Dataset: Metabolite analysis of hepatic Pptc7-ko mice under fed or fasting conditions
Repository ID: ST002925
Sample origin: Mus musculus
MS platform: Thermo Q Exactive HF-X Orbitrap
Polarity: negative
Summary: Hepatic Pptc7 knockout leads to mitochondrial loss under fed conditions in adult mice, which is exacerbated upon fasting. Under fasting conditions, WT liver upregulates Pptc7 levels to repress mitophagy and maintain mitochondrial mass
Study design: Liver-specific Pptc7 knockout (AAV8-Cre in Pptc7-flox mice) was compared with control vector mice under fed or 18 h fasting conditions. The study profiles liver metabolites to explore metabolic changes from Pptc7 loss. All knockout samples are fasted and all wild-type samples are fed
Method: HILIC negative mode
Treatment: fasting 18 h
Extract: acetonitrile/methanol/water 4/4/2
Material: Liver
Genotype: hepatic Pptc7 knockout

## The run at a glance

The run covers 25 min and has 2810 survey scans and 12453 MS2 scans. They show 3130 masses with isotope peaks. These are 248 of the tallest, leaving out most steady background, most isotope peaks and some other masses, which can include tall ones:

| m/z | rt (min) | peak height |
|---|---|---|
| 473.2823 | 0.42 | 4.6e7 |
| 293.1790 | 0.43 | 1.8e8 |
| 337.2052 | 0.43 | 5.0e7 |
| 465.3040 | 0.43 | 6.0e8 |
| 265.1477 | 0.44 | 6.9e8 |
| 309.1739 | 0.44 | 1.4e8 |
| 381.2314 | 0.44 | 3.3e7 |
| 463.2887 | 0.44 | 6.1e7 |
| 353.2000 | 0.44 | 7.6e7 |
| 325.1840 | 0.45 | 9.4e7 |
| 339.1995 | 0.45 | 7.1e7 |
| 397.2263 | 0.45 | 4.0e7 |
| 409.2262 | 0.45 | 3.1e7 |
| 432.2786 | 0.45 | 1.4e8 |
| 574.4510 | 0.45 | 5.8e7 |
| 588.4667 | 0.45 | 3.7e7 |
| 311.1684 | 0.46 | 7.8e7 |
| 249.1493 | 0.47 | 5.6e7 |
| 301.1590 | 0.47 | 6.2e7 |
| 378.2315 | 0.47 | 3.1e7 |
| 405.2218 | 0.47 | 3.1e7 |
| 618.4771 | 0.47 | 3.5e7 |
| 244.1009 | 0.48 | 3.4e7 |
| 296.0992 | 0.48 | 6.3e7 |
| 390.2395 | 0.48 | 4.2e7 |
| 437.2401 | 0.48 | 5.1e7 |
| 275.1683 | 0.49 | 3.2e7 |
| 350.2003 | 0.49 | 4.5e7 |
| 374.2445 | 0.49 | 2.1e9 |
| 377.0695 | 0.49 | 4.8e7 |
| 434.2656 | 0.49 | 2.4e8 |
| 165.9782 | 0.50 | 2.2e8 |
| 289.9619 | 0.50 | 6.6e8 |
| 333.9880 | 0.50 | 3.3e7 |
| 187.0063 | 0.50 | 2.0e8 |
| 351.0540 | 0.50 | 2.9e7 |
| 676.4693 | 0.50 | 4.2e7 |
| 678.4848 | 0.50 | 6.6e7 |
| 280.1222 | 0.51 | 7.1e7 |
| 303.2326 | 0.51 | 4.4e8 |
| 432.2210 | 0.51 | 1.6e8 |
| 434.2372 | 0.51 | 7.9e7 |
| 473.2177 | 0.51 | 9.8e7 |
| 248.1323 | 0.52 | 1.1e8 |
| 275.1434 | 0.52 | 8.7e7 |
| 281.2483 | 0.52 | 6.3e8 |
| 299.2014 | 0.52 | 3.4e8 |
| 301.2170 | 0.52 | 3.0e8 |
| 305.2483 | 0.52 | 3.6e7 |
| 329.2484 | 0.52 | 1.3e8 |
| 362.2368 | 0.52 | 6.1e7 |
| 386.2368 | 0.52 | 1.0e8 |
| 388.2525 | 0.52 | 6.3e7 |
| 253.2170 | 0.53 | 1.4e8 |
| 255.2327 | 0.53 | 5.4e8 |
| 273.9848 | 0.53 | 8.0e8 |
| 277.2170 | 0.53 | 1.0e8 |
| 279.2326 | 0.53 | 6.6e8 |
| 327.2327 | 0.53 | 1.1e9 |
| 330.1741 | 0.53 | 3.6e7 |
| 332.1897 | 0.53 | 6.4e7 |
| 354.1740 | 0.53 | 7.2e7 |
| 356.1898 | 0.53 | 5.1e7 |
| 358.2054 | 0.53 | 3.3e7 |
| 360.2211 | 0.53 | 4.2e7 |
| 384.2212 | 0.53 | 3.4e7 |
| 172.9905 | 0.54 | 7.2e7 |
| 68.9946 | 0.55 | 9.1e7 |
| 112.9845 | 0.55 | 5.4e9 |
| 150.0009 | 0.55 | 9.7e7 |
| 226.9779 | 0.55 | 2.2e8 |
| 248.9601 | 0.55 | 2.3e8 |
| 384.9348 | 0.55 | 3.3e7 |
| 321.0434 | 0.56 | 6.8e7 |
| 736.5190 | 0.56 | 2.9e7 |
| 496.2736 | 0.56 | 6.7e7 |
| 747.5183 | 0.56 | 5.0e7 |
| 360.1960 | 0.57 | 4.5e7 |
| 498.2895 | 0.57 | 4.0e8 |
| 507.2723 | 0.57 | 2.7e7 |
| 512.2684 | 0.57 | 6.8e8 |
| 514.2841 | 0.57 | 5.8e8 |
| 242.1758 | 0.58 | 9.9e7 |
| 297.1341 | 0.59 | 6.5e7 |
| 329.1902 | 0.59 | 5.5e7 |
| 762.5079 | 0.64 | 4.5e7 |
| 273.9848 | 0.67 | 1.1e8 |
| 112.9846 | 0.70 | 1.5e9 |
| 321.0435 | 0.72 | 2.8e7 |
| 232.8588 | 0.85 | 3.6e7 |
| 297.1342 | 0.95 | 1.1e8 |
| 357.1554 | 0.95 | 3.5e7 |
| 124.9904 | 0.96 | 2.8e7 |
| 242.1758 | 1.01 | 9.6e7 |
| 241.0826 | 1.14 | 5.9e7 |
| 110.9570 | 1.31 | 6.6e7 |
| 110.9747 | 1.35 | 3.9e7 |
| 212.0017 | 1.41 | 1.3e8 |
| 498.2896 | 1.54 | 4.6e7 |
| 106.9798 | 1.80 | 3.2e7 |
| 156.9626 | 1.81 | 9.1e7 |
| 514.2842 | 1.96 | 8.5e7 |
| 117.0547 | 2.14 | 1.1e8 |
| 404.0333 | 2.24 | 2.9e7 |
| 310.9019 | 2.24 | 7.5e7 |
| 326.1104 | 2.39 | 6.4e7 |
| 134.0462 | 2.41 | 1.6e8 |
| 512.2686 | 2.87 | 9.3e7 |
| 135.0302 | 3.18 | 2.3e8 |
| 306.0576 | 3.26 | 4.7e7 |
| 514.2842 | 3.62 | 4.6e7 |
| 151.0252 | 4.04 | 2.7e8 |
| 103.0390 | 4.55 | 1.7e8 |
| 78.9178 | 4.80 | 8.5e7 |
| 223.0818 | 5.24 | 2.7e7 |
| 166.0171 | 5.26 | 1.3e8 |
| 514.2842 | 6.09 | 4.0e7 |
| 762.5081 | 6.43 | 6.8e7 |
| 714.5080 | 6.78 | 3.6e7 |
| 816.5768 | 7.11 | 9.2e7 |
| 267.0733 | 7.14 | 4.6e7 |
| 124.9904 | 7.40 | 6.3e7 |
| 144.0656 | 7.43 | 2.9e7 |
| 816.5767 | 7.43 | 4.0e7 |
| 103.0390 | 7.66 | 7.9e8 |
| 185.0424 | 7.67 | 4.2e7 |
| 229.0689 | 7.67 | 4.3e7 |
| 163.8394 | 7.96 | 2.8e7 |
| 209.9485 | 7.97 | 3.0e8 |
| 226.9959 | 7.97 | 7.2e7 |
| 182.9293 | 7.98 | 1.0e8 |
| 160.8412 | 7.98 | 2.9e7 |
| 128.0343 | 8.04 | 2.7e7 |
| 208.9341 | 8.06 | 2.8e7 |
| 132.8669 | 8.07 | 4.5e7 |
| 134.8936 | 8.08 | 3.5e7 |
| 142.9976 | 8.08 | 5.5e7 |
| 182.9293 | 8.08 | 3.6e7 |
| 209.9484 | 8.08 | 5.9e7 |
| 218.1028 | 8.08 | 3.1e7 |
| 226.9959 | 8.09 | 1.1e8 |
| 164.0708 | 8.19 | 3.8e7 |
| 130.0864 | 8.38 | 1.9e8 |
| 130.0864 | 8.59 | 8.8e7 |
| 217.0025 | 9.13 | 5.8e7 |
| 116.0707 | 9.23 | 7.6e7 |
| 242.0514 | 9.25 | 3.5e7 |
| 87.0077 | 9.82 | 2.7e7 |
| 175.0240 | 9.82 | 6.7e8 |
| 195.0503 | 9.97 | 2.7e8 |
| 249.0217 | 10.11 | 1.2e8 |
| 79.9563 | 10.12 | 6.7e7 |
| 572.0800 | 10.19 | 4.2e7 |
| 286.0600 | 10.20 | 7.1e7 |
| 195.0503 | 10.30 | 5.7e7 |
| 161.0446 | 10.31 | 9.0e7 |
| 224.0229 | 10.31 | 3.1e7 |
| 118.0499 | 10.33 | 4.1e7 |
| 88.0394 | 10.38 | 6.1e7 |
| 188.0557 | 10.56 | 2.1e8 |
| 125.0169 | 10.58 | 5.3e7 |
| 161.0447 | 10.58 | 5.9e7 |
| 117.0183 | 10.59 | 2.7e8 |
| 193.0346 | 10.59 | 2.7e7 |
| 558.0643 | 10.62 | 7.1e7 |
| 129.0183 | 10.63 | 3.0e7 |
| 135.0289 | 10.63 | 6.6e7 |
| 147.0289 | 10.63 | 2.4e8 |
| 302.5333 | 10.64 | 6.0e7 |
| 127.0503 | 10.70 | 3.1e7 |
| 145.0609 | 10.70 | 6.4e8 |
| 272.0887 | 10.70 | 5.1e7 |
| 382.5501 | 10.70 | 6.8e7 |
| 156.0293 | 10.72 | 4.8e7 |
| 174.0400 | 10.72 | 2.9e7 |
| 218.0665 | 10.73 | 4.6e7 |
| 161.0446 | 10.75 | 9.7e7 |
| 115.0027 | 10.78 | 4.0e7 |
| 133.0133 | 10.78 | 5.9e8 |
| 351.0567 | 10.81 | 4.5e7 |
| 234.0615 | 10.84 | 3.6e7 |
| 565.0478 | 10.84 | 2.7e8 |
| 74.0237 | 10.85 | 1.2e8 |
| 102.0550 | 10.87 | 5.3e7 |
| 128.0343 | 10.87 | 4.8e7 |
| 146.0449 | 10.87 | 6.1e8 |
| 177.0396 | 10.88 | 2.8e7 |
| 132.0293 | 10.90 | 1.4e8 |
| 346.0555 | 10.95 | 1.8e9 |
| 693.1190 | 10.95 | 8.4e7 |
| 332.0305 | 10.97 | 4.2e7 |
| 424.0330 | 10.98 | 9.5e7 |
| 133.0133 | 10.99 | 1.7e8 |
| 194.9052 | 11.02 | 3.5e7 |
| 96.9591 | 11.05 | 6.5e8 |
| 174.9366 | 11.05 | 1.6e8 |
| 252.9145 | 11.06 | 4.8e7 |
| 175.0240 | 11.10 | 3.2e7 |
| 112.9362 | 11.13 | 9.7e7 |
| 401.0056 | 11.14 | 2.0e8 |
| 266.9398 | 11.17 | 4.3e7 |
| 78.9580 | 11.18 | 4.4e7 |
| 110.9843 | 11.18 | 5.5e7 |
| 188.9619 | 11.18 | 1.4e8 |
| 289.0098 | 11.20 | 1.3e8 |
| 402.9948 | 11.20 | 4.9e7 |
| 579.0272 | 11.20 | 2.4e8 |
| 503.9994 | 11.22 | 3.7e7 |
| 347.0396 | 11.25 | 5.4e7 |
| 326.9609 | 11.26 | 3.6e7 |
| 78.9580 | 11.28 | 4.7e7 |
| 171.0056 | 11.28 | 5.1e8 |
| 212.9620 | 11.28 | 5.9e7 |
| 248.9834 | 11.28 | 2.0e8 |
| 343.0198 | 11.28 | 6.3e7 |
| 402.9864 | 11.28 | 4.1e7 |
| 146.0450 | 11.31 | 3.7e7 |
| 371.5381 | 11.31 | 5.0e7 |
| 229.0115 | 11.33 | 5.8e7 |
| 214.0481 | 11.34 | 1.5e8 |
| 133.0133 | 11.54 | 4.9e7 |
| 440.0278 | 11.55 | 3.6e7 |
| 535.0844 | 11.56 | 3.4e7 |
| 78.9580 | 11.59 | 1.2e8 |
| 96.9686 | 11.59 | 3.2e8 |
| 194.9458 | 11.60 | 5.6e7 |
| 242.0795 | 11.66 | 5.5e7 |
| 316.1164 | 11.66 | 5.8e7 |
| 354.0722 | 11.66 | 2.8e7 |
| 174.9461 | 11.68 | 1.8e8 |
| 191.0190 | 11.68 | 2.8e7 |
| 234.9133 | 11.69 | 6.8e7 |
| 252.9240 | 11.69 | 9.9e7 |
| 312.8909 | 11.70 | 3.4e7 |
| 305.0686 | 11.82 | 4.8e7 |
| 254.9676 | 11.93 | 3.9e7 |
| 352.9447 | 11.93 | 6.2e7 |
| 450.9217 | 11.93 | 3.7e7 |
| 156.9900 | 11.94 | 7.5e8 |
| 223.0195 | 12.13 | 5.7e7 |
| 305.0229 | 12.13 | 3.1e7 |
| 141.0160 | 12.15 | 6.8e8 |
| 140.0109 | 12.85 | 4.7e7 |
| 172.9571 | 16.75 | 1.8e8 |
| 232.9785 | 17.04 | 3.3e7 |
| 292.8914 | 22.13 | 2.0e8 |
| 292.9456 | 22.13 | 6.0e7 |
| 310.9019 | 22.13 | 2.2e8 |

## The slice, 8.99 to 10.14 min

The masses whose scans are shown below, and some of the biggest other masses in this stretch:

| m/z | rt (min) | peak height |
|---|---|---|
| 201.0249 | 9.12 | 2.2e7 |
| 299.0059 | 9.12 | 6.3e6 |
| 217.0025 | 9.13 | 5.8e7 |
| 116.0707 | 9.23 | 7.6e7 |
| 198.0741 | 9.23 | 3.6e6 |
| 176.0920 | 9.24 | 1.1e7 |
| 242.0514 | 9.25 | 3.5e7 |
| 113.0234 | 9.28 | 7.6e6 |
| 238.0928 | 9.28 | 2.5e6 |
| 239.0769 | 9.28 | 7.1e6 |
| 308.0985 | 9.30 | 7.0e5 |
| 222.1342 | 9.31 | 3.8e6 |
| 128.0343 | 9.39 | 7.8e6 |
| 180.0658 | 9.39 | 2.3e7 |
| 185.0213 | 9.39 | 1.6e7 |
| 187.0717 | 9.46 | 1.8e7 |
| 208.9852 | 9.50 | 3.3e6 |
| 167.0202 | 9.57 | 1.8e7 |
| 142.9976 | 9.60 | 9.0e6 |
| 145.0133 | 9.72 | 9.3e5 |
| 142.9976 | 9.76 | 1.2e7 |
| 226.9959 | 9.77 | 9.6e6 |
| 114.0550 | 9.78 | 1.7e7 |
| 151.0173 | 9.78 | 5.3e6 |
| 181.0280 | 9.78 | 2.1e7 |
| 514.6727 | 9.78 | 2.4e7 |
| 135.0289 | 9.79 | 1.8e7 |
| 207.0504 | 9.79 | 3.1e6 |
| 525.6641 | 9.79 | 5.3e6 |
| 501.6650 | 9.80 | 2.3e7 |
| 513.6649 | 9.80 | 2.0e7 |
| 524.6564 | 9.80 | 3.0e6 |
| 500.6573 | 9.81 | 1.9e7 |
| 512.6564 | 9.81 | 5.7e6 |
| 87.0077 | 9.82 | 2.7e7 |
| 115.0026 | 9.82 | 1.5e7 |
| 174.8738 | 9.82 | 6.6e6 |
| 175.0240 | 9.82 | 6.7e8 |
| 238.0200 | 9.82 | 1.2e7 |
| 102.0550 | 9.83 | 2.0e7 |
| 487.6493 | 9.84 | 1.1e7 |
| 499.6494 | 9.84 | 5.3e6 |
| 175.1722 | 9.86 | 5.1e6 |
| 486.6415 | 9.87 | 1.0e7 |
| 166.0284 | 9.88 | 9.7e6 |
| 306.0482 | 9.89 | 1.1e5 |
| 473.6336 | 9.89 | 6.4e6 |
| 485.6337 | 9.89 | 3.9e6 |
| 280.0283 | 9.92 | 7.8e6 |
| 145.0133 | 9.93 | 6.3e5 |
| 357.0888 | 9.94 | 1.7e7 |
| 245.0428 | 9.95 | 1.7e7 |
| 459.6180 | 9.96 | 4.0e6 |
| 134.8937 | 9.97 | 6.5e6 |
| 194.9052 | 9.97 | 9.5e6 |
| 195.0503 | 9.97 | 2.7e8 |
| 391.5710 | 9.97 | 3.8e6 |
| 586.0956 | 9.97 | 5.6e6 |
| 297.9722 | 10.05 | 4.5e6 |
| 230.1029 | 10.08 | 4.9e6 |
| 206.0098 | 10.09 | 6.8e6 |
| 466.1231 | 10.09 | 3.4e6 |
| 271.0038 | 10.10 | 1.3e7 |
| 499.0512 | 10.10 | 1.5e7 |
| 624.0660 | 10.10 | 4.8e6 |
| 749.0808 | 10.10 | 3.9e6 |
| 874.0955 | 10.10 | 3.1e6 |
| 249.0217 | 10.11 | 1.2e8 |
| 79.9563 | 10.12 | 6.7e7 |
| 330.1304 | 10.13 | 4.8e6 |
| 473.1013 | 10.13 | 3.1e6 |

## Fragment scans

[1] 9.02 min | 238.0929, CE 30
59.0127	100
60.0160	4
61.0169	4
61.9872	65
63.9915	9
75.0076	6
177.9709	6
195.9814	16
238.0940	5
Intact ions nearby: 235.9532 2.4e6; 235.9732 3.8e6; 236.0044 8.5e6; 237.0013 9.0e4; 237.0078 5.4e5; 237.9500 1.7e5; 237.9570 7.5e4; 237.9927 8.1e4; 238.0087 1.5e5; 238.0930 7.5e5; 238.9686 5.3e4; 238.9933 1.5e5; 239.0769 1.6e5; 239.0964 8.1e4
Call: The ion is C8H16NO7-. This scan alone may not settle the call. Estimated probability 0.97.
Annotated peaks:
- 238.0940 precursor
- 75.0076 C2H3O3-
- 59.0127 C2H3O2-

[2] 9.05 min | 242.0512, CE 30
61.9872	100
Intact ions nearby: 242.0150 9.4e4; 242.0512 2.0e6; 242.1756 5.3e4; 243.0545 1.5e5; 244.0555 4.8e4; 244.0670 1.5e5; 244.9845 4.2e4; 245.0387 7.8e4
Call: Likely inorganic or metal-containing ion. Estimated probability 0.80.

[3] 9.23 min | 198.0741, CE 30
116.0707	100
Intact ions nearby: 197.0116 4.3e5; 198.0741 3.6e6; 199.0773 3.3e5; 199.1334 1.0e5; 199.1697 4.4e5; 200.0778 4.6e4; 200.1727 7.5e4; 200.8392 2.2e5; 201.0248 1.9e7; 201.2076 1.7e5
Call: Ion formula probably C7H13NNaO4-. Another ion of the same compound would help confirm this. Estimated probability 0.90.
Annotated peaks:
- 116.0707 C5H10NO2-

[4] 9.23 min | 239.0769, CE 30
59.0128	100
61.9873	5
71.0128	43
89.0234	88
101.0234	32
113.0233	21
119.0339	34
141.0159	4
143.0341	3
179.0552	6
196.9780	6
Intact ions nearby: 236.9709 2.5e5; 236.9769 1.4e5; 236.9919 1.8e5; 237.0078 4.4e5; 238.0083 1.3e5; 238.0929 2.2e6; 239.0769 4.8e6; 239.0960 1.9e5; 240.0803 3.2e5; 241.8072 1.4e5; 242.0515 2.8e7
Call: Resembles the [M-H]- spectrum of Mannitol (OCC(O)C(O)C(O)C(O)CO, m/z 181.0718); the precursor differs by +C2H2O2. That gives C8H16O8 ([M-H]-). The scaffold is a hypothesis.
Annotated peaks:
- 143.0341 C6H7O4-
- 119.0339 C4H7O4-
- 113.0233 C5H5O3-
- 101.0234 C4H5O3-
- 89.0234 C3H5O3-
- 71.0128 C3H3O2-
- 59.0128 C2H3O2-

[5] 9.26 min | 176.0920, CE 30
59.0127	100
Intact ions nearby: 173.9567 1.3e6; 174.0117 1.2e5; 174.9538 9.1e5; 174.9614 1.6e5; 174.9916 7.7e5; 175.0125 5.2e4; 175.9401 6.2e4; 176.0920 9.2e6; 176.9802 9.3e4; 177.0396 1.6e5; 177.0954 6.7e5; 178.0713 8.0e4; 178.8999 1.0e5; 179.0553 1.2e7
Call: The ion is C7H14NO4-. Estimated probability 0.94.
Annotated peaks:
- 59.0127 C2H3O2-

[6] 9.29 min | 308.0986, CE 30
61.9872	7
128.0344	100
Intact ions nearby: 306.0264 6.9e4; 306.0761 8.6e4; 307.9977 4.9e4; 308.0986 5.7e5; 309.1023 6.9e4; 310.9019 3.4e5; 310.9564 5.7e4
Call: Likely formula C11H19NO9 ([M-H]-, ion C11H18NO9-). Estimated probability 0.87.
Annotated peaks:
- 128.0344 C5H6NO3-

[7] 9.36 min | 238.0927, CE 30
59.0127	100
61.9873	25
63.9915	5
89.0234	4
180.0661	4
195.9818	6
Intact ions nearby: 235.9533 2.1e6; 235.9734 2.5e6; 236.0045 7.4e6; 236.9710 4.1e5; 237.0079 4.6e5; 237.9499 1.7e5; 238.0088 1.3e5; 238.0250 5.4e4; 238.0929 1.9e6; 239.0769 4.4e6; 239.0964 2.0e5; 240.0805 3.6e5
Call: The ion is C8H16NO7-. This scan alone may not settle the call. Estimated probability 0.97.
Annotated peaks:
- 89.0234 C3H5O3-
- 59.0127 C2H3O2-

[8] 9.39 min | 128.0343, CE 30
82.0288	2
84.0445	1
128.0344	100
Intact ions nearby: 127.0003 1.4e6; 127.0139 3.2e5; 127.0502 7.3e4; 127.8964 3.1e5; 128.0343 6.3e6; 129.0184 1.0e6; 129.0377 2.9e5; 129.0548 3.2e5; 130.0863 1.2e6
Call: The ion is C5H6NO3-. Estimated probability 1.00. Likely class: Carboxylic acids and derivatives.
Annotated peaks:
- 128.0344 precursor
- 84.0445 C4H6NO-
- 82.0288 C4H4NO-

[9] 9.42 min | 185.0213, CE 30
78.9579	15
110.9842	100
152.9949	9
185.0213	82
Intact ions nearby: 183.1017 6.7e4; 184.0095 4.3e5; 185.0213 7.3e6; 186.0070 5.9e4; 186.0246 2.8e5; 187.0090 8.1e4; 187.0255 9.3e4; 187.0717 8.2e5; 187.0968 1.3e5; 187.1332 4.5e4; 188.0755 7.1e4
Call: The ion is C4H10O6P-. Estimated probability 1.00.
Annotated peaks:
- 185.0213 precursor
- 152.9949 C3H6O5P-
- 110.9842 CH4O4P-
- 78.9579 O3P-

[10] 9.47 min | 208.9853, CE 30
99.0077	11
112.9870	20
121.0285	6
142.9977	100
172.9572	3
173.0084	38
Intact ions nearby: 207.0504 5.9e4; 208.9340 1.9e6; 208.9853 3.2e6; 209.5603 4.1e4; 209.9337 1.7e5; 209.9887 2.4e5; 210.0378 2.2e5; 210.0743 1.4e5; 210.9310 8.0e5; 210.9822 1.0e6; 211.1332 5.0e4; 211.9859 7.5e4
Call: The ion is C6H6ClO6-. Estimated probability 1.00.
Annotated peaks:
- 173.0084 C6H5O6-
- 142.9977 C5H3O5-
- 112.9870 C4HO4-
- 99.0077 C4H3O3-

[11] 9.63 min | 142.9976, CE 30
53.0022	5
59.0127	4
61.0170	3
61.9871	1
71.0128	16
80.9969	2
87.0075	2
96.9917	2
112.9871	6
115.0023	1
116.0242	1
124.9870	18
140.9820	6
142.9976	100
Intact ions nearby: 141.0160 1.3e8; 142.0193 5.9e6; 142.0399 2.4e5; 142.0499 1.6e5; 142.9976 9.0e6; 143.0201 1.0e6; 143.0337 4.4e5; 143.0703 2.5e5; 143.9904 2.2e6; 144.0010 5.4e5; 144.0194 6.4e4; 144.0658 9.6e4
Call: The ion is C5H3O5-. Estimated probability 1.00.
Annotated peaks:
- 142.9976 precursor
- 115.0023 C4H3O4-
- 112.9871 C4HO4-
- 96.9917 C4HO3-
- 87.0075 C3H3O3-
- 80.9969 C4HO2-
- 71.0128 C3H3O2-
- 59.0127 C2H3O2-
- 53.0022 C3HO-

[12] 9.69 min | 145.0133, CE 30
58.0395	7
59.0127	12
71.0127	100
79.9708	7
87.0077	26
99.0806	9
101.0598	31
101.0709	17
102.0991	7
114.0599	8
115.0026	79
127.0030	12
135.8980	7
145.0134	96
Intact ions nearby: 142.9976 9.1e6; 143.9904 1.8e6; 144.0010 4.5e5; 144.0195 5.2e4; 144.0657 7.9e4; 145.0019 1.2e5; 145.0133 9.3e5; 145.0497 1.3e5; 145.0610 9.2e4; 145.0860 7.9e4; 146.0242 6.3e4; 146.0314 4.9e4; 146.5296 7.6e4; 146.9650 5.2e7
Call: The ion is C5H5O5-. Estimated probability 1.00.
Annotated peaks:
- 145.0134 precursor
- 127.0030 C5H3O4-
- 115.0026 C4H3O4-
- 87.0077 C3H3O3-
- 71.0127 C3H3O2-
- 59.0127 C2H3O2-

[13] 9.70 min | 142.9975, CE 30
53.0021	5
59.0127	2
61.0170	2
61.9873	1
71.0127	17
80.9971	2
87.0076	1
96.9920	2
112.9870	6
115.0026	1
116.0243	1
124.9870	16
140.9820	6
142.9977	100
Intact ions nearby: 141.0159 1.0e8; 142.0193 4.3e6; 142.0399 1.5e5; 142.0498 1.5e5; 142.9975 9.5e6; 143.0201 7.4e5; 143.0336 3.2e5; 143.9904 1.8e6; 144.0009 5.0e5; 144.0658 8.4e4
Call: The ion is C5H3O5-. Estimated probability 1.00.
Annotated peaks:
- 142.9977 precursor
- 115.0026 C4H3O4-
- 112.9870 C4HO4-
- 96.9920 C4HO3-
- 87.0076 C3H3O3-
- 80.9971 C4HO2-
- 71.0127 C3H3O2-
- 59.0127 C2H3O2-
- 53.0021 C3HO-

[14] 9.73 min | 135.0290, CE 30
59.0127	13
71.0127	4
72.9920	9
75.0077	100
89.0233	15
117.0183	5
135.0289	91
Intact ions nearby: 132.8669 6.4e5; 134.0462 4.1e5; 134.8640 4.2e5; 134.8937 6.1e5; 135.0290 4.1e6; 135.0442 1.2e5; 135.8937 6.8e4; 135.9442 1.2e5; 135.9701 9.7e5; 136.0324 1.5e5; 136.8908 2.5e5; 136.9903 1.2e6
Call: The ion is C4H7O5-. Estimated probability 0.99. Likely class: Organooxygen compounds.
Annotated peaks:
- 135.0289 precursor
- 117.0183 C4H5O4-
- 89.0233 C3H5O3-
- 75.0077 C2H3O3-
- 72.9920 C2HO3-
- 59.0127 C2H3O2-

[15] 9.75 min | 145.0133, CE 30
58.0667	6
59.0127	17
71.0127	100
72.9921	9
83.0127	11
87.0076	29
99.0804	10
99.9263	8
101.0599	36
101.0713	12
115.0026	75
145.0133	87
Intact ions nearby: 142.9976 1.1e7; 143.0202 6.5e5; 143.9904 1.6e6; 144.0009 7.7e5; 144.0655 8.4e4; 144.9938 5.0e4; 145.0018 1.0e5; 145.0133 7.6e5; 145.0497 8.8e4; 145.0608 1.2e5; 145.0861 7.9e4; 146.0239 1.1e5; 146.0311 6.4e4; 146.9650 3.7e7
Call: The ion is C5H5O5-. Estimated probability 1.00.
Annotated peaks:
- 145.0133 precursor
- 115.0026 C4H3O4-
- 87.0076 C3H3O3-
- 83.0127 C4H3O2-
- 72.9921 C2HO3-
- 71.0127 C3H3O2-
- 59.0127 C2H3O2-

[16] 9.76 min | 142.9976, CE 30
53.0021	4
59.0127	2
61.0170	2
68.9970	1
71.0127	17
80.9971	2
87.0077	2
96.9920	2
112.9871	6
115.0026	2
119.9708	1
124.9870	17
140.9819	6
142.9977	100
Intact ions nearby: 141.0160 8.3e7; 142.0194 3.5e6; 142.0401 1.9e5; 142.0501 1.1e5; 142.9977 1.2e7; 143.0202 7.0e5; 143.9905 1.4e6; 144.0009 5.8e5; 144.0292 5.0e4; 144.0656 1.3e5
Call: The ion is C5H3O5-. Estimated probability 1.00.
Annotated peaks:
- 142.9977 precursor
- 115.0026 C4H3O4-
- 112.9871 C4HO4-
- 96.9920 C4HO3-
- 87.0077 C3H3O3-
- 80.9971 C4HO2-
- 71.0127 C3H3O2-
- 59.0127 C2H3O2-
- 53.0021 C3HO-

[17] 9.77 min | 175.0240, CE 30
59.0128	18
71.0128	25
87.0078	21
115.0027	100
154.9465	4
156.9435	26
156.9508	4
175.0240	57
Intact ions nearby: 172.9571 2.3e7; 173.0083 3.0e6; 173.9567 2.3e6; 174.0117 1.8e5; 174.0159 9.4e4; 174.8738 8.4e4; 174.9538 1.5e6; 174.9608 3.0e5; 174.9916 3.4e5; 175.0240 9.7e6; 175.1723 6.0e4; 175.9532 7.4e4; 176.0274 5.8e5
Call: C6H8O6, seen as [M-H]-. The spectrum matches Ascorbic acid, O=C1OC(C(O)CO)C(O)=C1O (MSI level 2). Could also be OCC(O)c1oc(O)c(O)c1O. (Organoheterocyclic compounds / Dihydrofurans).
Annotated peaks:
- 175.0240 precursor
- 115.0027 C4H3O4-
- 87.0078 C3H3O3-
- 71.0128 C3H3O2-
- 59.0128 C2H3O2-

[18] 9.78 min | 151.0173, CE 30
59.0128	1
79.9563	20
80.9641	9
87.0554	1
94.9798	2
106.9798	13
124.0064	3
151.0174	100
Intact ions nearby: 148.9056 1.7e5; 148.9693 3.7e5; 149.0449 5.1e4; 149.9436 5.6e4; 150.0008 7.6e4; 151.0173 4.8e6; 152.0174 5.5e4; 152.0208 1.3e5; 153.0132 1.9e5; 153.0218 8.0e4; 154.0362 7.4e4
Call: Likely formula C3H8N2O3S ([M-H]-, ion C3H7N2O3S-). Estimated probability 0.99.
Structure candidates for C3H8N2O3S [M-H]-, most likely first:
- NC=NCCS(=O)(=O)O (in silico): 0.11
- C=NNCCS(=O)(=O)O (in silico): 0.10
- none of these: 0.79
Annotated peaks:
- 151.0174 precursor
- 124.0064 C2H6NO3S-
- 106.9798 C2H3O3S-
- 94.9798 CH3O3S-
- 87.0554 C3H7N2O-
- 80.9641 HO3S-

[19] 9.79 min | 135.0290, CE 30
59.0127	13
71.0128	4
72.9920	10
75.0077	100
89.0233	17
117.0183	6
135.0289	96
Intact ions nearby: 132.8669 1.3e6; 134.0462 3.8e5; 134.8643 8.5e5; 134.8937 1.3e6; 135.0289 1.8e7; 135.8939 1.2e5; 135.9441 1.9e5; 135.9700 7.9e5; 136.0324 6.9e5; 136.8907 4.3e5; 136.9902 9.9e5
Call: The ion is C4H7O5-. Estimated probability 0.99. Likely class: Organooxygen compounds.
Annotated peaks:
- 135.0289 precursor
- 117.0183 C4H5O4-
- 89.0233 C3H5O3-
- 75.0077 C2H3O3-
- 72.9920 C2HO3-
- 71.0128 C3H3O2-
- 59.0127 C2H3O2-

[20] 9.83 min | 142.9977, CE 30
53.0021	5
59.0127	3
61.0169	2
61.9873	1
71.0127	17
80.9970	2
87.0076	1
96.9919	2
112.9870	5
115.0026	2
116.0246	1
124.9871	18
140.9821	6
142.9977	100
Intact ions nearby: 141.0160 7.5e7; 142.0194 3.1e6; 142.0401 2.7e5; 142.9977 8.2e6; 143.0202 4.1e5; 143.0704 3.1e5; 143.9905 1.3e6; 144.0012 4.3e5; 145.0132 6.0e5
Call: The ion is C5H3O5-. Estimated probability 1.00.
Annotated peaks:
- 142.9977 precursor
- 115.0026 C4H3O4-
- 112.9870 C4HO4-
- 96.9919 C4HO3-
- 87.0076 C3H3O3-
- 80.9970 C4HO2-
- 71.0127 C3H3O2-
- 59.0127 C2H3O2-
- 53.0021 C3HO-

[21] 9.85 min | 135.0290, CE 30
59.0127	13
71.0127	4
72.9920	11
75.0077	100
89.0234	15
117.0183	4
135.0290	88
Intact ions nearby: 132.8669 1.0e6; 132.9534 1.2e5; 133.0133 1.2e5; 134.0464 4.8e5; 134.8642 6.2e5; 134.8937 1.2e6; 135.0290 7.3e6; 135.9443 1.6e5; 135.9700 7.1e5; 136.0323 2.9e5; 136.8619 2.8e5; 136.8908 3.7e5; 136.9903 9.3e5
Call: The ion is C4H7O5-. Estimated probability 0.99. Likely class: Organooxygen compounds.
Annotated peaks:
- 135.0290 precursor
- 117.0183 C4H5O4-
- 89.0234 C3H5O3-
- 75.0077 C2H3O3-
- 72.9920 C2HO3-
- 71.0127 C3H3O2-
- 59.0127 C2H3O2-

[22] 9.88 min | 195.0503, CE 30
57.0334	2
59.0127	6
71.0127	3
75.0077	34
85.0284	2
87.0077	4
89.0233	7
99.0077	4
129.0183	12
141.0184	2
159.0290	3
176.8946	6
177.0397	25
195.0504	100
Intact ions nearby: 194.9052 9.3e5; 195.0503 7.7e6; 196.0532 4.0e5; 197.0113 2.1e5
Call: [M-H]- of C6H12O7. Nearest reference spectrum Gluconic acid, O=C(O)C(O)C(O)C(O)C(O)CO; the fit is partial, so an isomer is as likely. Belongs to Organic oxygen compounds > Organooxygen compounds.
Annotated peaks:
- 195.0504 precursor
- 177.0397 C6H9O6-
- 159.0290 C6H7O5-
- 141.0184 C6H5O4-
- 129.0183 C5H5O4-
- 99.0077 C4H3O3-
- 89.0233 C3H5O3-
- 87.0077 C3H3O3-
- 85.0284 C4H5O2-
- 75.0077 C2H3O3-
- 71.0127 C3H3O2-
- 59.0127 C2H3O2-
- 57.0334 C3H5O-

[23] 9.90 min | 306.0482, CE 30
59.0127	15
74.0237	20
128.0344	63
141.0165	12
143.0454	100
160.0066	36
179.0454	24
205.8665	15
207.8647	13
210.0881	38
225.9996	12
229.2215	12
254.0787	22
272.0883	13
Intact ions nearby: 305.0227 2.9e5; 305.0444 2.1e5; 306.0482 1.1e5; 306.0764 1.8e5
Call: Not annotated. The spectrum may be mixed.

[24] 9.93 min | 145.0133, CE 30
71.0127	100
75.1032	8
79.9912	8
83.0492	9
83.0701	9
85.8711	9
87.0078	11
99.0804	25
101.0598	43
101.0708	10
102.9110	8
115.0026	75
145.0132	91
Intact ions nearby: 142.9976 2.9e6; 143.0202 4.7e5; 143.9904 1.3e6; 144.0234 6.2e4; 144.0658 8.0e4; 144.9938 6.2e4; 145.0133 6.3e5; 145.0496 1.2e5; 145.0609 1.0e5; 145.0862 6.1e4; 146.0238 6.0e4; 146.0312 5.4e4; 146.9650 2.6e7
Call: The ion is C5H5O5-. Estimated probability 1.00.
Annotated peaks:
- 145.0132 precursor
- 115.0026 C4H3O4-
- 87.0078 C3H3O3-
- 71.0127 C3H3O2-

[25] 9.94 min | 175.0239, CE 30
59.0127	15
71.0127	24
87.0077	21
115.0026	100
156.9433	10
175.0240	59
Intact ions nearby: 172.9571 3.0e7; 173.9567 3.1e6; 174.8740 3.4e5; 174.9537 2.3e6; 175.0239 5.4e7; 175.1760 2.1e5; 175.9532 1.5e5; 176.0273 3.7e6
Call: [M-H]-, C6H8O6, C1(=O)OC(C(O)CO)C(O)=C1O, Ascorbic acid [level 2] The spectrum does not separate it from OCC(O)c1oc(O)c(O)c1O. (Organoheterocyclic compounds / Dihydrofurans).
Annotated peaks:
- 175.0240 precursor
- 115.0026 C4H3O4-
- 87.0077 C3H3O3-
- 71.0127 C3H3O2-
- 59.0127 C2H3O2-

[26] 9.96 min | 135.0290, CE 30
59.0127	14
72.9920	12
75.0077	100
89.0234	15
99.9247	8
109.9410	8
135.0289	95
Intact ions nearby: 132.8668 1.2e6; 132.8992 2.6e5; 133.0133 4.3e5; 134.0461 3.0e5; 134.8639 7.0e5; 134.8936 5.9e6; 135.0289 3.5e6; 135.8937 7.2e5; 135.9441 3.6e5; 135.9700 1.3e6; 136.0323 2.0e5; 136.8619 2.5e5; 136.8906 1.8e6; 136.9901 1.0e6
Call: The ion is C4H7O5-. Estimated probability 0.99. Likely class: Organooxygen compounds.
Annotated peaks:
- 135.0289 precursor
- 89.0234 C3H5O3-
- 75.0077 C2H3O3-
- 72.9920 C2HO3-
- 59.0127 C2H3O2-

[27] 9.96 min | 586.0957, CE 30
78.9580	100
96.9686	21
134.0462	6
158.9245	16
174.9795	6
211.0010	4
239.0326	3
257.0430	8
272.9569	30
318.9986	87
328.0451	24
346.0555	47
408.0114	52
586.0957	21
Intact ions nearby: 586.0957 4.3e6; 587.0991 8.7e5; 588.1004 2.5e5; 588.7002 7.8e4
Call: Likely formula C17H27N5O14P2 ([M-H]-, ion C17H26N5O14P2-). Estimated probability 0.99.
Structure candidates for C17H27N5O14P2 [M-H]-, most likely first:
- CCOC1OC(COP(=O)(O)OP(=O)(O)OCC2OC(n3cnc4c(N)ncnc43)C(O)C2O)C(O)C1O: 0.09
- CC1OC(COP(=O)(O)OP(=O)(O)OCC2OC(n3cnc4c(N)ncnc43)C(O)C2O)C(O)C(O)C1O (in silico): 0.07
- Nc1ncnc2c1ncn2C1OC(COP(=O)(O)OP(=O)(O)OC2CC(CO)C(O)C(O)C2O)C(O)C1O: 0.04
- none of these: 0.80
Annotated peaks:
- 586.0957 precursor
- 211.0010 C6H4N4O3P-
- 134.0462 C5H4N5-
- 96.9686 H2O4P-
- 78.9580 O3P-

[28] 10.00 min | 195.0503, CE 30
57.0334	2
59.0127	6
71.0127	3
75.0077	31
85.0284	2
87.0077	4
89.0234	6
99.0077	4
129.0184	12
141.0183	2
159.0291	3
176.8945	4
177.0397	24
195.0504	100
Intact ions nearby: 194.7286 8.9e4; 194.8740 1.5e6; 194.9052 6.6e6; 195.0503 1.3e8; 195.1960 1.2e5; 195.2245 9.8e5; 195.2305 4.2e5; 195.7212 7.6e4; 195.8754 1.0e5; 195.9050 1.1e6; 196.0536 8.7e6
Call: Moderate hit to Gluconic acid, O=C(O)C(O)C(O)C(O)C(O)CO; C6H12O7 as [M-H]-. The formula is firmer than the structure. Stereochemistry is not determined.
Annotated peaks:
- 195.0504 precursor
- 177.0397 C6H9O6-
- 159.0291 C6H7O5-
- 141.0183 C6H5O4-
- 129.0184 C5H5O4-
- 99.0077 C4H3O3-
- 89.0234 C3H5O3-
- 87.0077 C3H3O3-
- 85.0284 C4H5O2-
- 75.0077 C2H3O3-
- 71.0127 C3H3O2-
- 59.0127 C2H3O2-
- 57.0334 C3H5O-

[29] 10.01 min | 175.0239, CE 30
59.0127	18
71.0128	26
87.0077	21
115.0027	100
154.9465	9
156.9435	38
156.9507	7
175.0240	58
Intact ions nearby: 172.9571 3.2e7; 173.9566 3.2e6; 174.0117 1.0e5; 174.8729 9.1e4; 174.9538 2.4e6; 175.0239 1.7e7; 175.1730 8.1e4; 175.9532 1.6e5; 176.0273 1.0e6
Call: Level 2: Ascorbic acid | C6H8O6 | [M-H]- | C1(O)=C(O)C(=O)OC1C(O)CO Ambiguous: OCC(O)c1oc(O)c(O)c1O fits too. Class: Dihydrofurans.
Annotated peaks:
- 175.0240 precursor
- 115.0027 C4H3O4-
- 87.0077 C3H3O3-
- 71.0128 C3H3O2-
- 59.0127 C2H3O2-

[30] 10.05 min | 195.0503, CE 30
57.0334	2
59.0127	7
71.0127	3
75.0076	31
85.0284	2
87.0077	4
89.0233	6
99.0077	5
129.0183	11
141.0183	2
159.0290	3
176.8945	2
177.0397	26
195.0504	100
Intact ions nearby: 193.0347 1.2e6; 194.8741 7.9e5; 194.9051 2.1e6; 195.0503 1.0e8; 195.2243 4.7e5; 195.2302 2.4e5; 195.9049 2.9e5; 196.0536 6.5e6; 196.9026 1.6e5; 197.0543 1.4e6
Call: [M-H]- of C6H12O7. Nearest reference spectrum Gluconic acid, O=C(O)C(O)C(O)C(O)C(O)CO; the fit is partial, so an isomer is as likely. Belongs to Organic oxygen compounds / Organooxygen compounds.
Annotated peaks:
- 195.0504 precursor
- 177.0397 C6H9O6-
- 159.0290 C6H7O5-
- 141.0183 C6H5O4-
- 129.0183 C5H5O4-
- 99.0077 C4H3O3-
- 89.0233 C3H5O3-
- 87.0077 C3H3O3-
- 85.0284 C4H5O2-
- 75.0076 C2H3O3-
- 71.0127 C3H3O2-
- 59.0127 C2H3O2-
- 57.0334 C3H5O-

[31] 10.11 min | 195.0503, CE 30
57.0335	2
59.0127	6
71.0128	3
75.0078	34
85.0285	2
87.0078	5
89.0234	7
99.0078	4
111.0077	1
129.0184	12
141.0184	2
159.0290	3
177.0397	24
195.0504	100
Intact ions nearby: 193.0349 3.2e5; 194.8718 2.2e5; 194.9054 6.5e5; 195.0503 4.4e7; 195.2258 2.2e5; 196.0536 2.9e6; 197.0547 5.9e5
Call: Tentative: Gluconic acid (C6H12O7, [M-H]-), O=C(O)C(O)C(O)C(O)C(O)CO, or a close isomer. Class: Organooxygen compounds.
Annotated peaks:
- 195.0504 precursor
- 177.0397 C6H9O6-
- 159.0290 C6H7O5-
- 141.0184 C6H5O4-
- 129.0184 C5H5O4-
- 111.0077 C5H3O3-
- 99.0078 C4H3O3-
- 89.0234 C3H5O3-
- 87.0078 C3H3O3-
- 85.0285 C4H5O2-
- 75.0078 C2H3O3-
- 71.0128 C3H3O2-
- 59.0127 C2H3O2-
- 57.0335 C3H5O-

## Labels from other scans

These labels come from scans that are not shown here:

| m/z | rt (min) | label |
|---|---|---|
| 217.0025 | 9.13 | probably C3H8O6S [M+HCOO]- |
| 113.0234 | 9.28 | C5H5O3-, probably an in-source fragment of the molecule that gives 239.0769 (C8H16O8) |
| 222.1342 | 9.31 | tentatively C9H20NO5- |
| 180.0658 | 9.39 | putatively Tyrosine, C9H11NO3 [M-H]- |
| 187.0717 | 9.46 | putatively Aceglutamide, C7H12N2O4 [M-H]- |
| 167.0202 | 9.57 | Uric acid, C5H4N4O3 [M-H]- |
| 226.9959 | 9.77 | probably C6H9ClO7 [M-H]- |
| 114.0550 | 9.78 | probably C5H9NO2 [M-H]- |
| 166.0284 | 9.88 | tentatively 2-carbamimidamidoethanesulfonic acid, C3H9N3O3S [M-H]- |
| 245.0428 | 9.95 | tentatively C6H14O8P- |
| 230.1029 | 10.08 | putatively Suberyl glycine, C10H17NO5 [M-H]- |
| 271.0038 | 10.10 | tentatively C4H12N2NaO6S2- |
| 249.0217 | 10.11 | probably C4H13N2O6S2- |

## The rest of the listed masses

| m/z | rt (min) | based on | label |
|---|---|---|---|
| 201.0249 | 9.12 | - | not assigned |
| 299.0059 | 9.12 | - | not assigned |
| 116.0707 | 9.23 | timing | probably [M-H]- of the molecule that gives 176.0920 (C5H11NO2) |
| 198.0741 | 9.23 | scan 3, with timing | probably [M-H+CH3COONa]- of the molecule that gives 176.0920 (C5H11NO2) |
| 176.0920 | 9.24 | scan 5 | C7H14NO4-, which with 116.0707 and 198.0741 fits [M+CH3COO]- of C5H11NO2 |
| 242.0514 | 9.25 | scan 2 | probably an inorganic or metal-containing ion |
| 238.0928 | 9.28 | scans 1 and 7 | probably C8H16NO7- |
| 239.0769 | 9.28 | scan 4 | probably C8H16O8 [M-H]- |
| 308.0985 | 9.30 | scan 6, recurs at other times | probably C11H19NO9 [M-H]- (perhaps background, or a peak's tail) |
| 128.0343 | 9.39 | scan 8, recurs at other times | C5H6NO3- (perhaps background, or a peak's tail) |
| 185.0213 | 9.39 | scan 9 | C4H10O6P- |
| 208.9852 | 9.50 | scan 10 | C6H6ClO6- |
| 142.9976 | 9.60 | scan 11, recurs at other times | C5H3O5- (perhaps background, or a peak's tail) |
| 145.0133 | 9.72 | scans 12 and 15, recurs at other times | C5H5O5- (perhaps background, or a peak's tail) |
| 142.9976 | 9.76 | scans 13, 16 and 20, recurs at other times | C5H3O5- (perhaps background, or a peak's tail) |
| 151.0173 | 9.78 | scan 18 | probably C3H8N2O3S [M-H]- |
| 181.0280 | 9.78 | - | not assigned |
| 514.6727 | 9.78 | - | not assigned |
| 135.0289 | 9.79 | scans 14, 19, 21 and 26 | C4H7O5- |
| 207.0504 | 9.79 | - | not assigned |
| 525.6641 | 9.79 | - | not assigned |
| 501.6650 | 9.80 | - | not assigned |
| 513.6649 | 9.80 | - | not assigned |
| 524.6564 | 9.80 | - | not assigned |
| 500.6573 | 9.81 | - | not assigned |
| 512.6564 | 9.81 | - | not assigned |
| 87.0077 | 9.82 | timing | probably an in-source fragment of the molecule that gives 175.0240 (putatively Ascorbic acid or an isomer) |
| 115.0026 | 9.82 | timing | probably an in-source fragment of the molecule that gives 175.0240 (putatively Ascorbic acid or an isomer) |
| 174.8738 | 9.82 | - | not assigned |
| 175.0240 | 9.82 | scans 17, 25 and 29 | putatively Ascorbic acid or an isomer, C6H8O6 [M-H]- |
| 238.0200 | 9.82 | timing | probably [M+NO3]- of the molecule that gives 175.0240 (putatively Ascorbic acid or an isomer) |
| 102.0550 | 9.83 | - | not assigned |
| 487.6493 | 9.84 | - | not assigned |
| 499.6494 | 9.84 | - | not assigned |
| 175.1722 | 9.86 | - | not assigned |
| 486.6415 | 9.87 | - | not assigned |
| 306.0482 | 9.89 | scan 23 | not assigned |
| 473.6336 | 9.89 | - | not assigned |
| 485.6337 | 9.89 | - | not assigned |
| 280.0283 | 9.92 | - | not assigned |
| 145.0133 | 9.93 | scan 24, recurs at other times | C5H5O5- (perhaps background, or a peak's tail) |
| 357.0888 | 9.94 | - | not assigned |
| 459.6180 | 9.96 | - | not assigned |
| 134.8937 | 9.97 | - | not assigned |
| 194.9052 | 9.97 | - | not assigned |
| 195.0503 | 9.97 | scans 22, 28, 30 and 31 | tentatively Gluconic acid or an isomer, C6H12O7 [M-H]- |
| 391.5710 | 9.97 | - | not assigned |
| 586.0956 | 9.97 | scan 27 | probably C17H27N5O14P2 [M-H]- |
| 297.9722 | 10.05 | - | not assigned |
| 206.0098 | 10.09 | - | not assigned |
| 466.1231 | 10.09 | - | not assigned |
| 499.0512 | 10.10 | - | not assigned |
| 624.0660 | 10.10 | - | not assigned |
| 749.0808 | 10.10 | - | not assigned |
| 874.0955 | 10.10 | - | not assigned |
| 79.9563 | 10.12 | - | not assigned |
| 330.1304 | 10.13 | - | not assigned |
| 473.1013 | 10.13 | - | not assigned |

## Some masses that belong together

- At 9.24 min, 3 masses probably come from one molecule, C5H11NO2: 176.0920 [M+CH3COO]-, 116.0707 [M-H]- and 198.0741 [M-H+CH3COONa]-.
- At 9.28 min, 2 masses probably come from one molecule, C8H16O8: 239.0769 [M-H]- and 113.0234 fragment.
- At 9.82 min, 4 masses probably come from one molecule, putatively Ascorbic acid or an isomer (C6H8O6): 175.0240 [M-H]-, 238.0200 [M+NO3]-, 87.0077 fragment and 115.0026 fragment.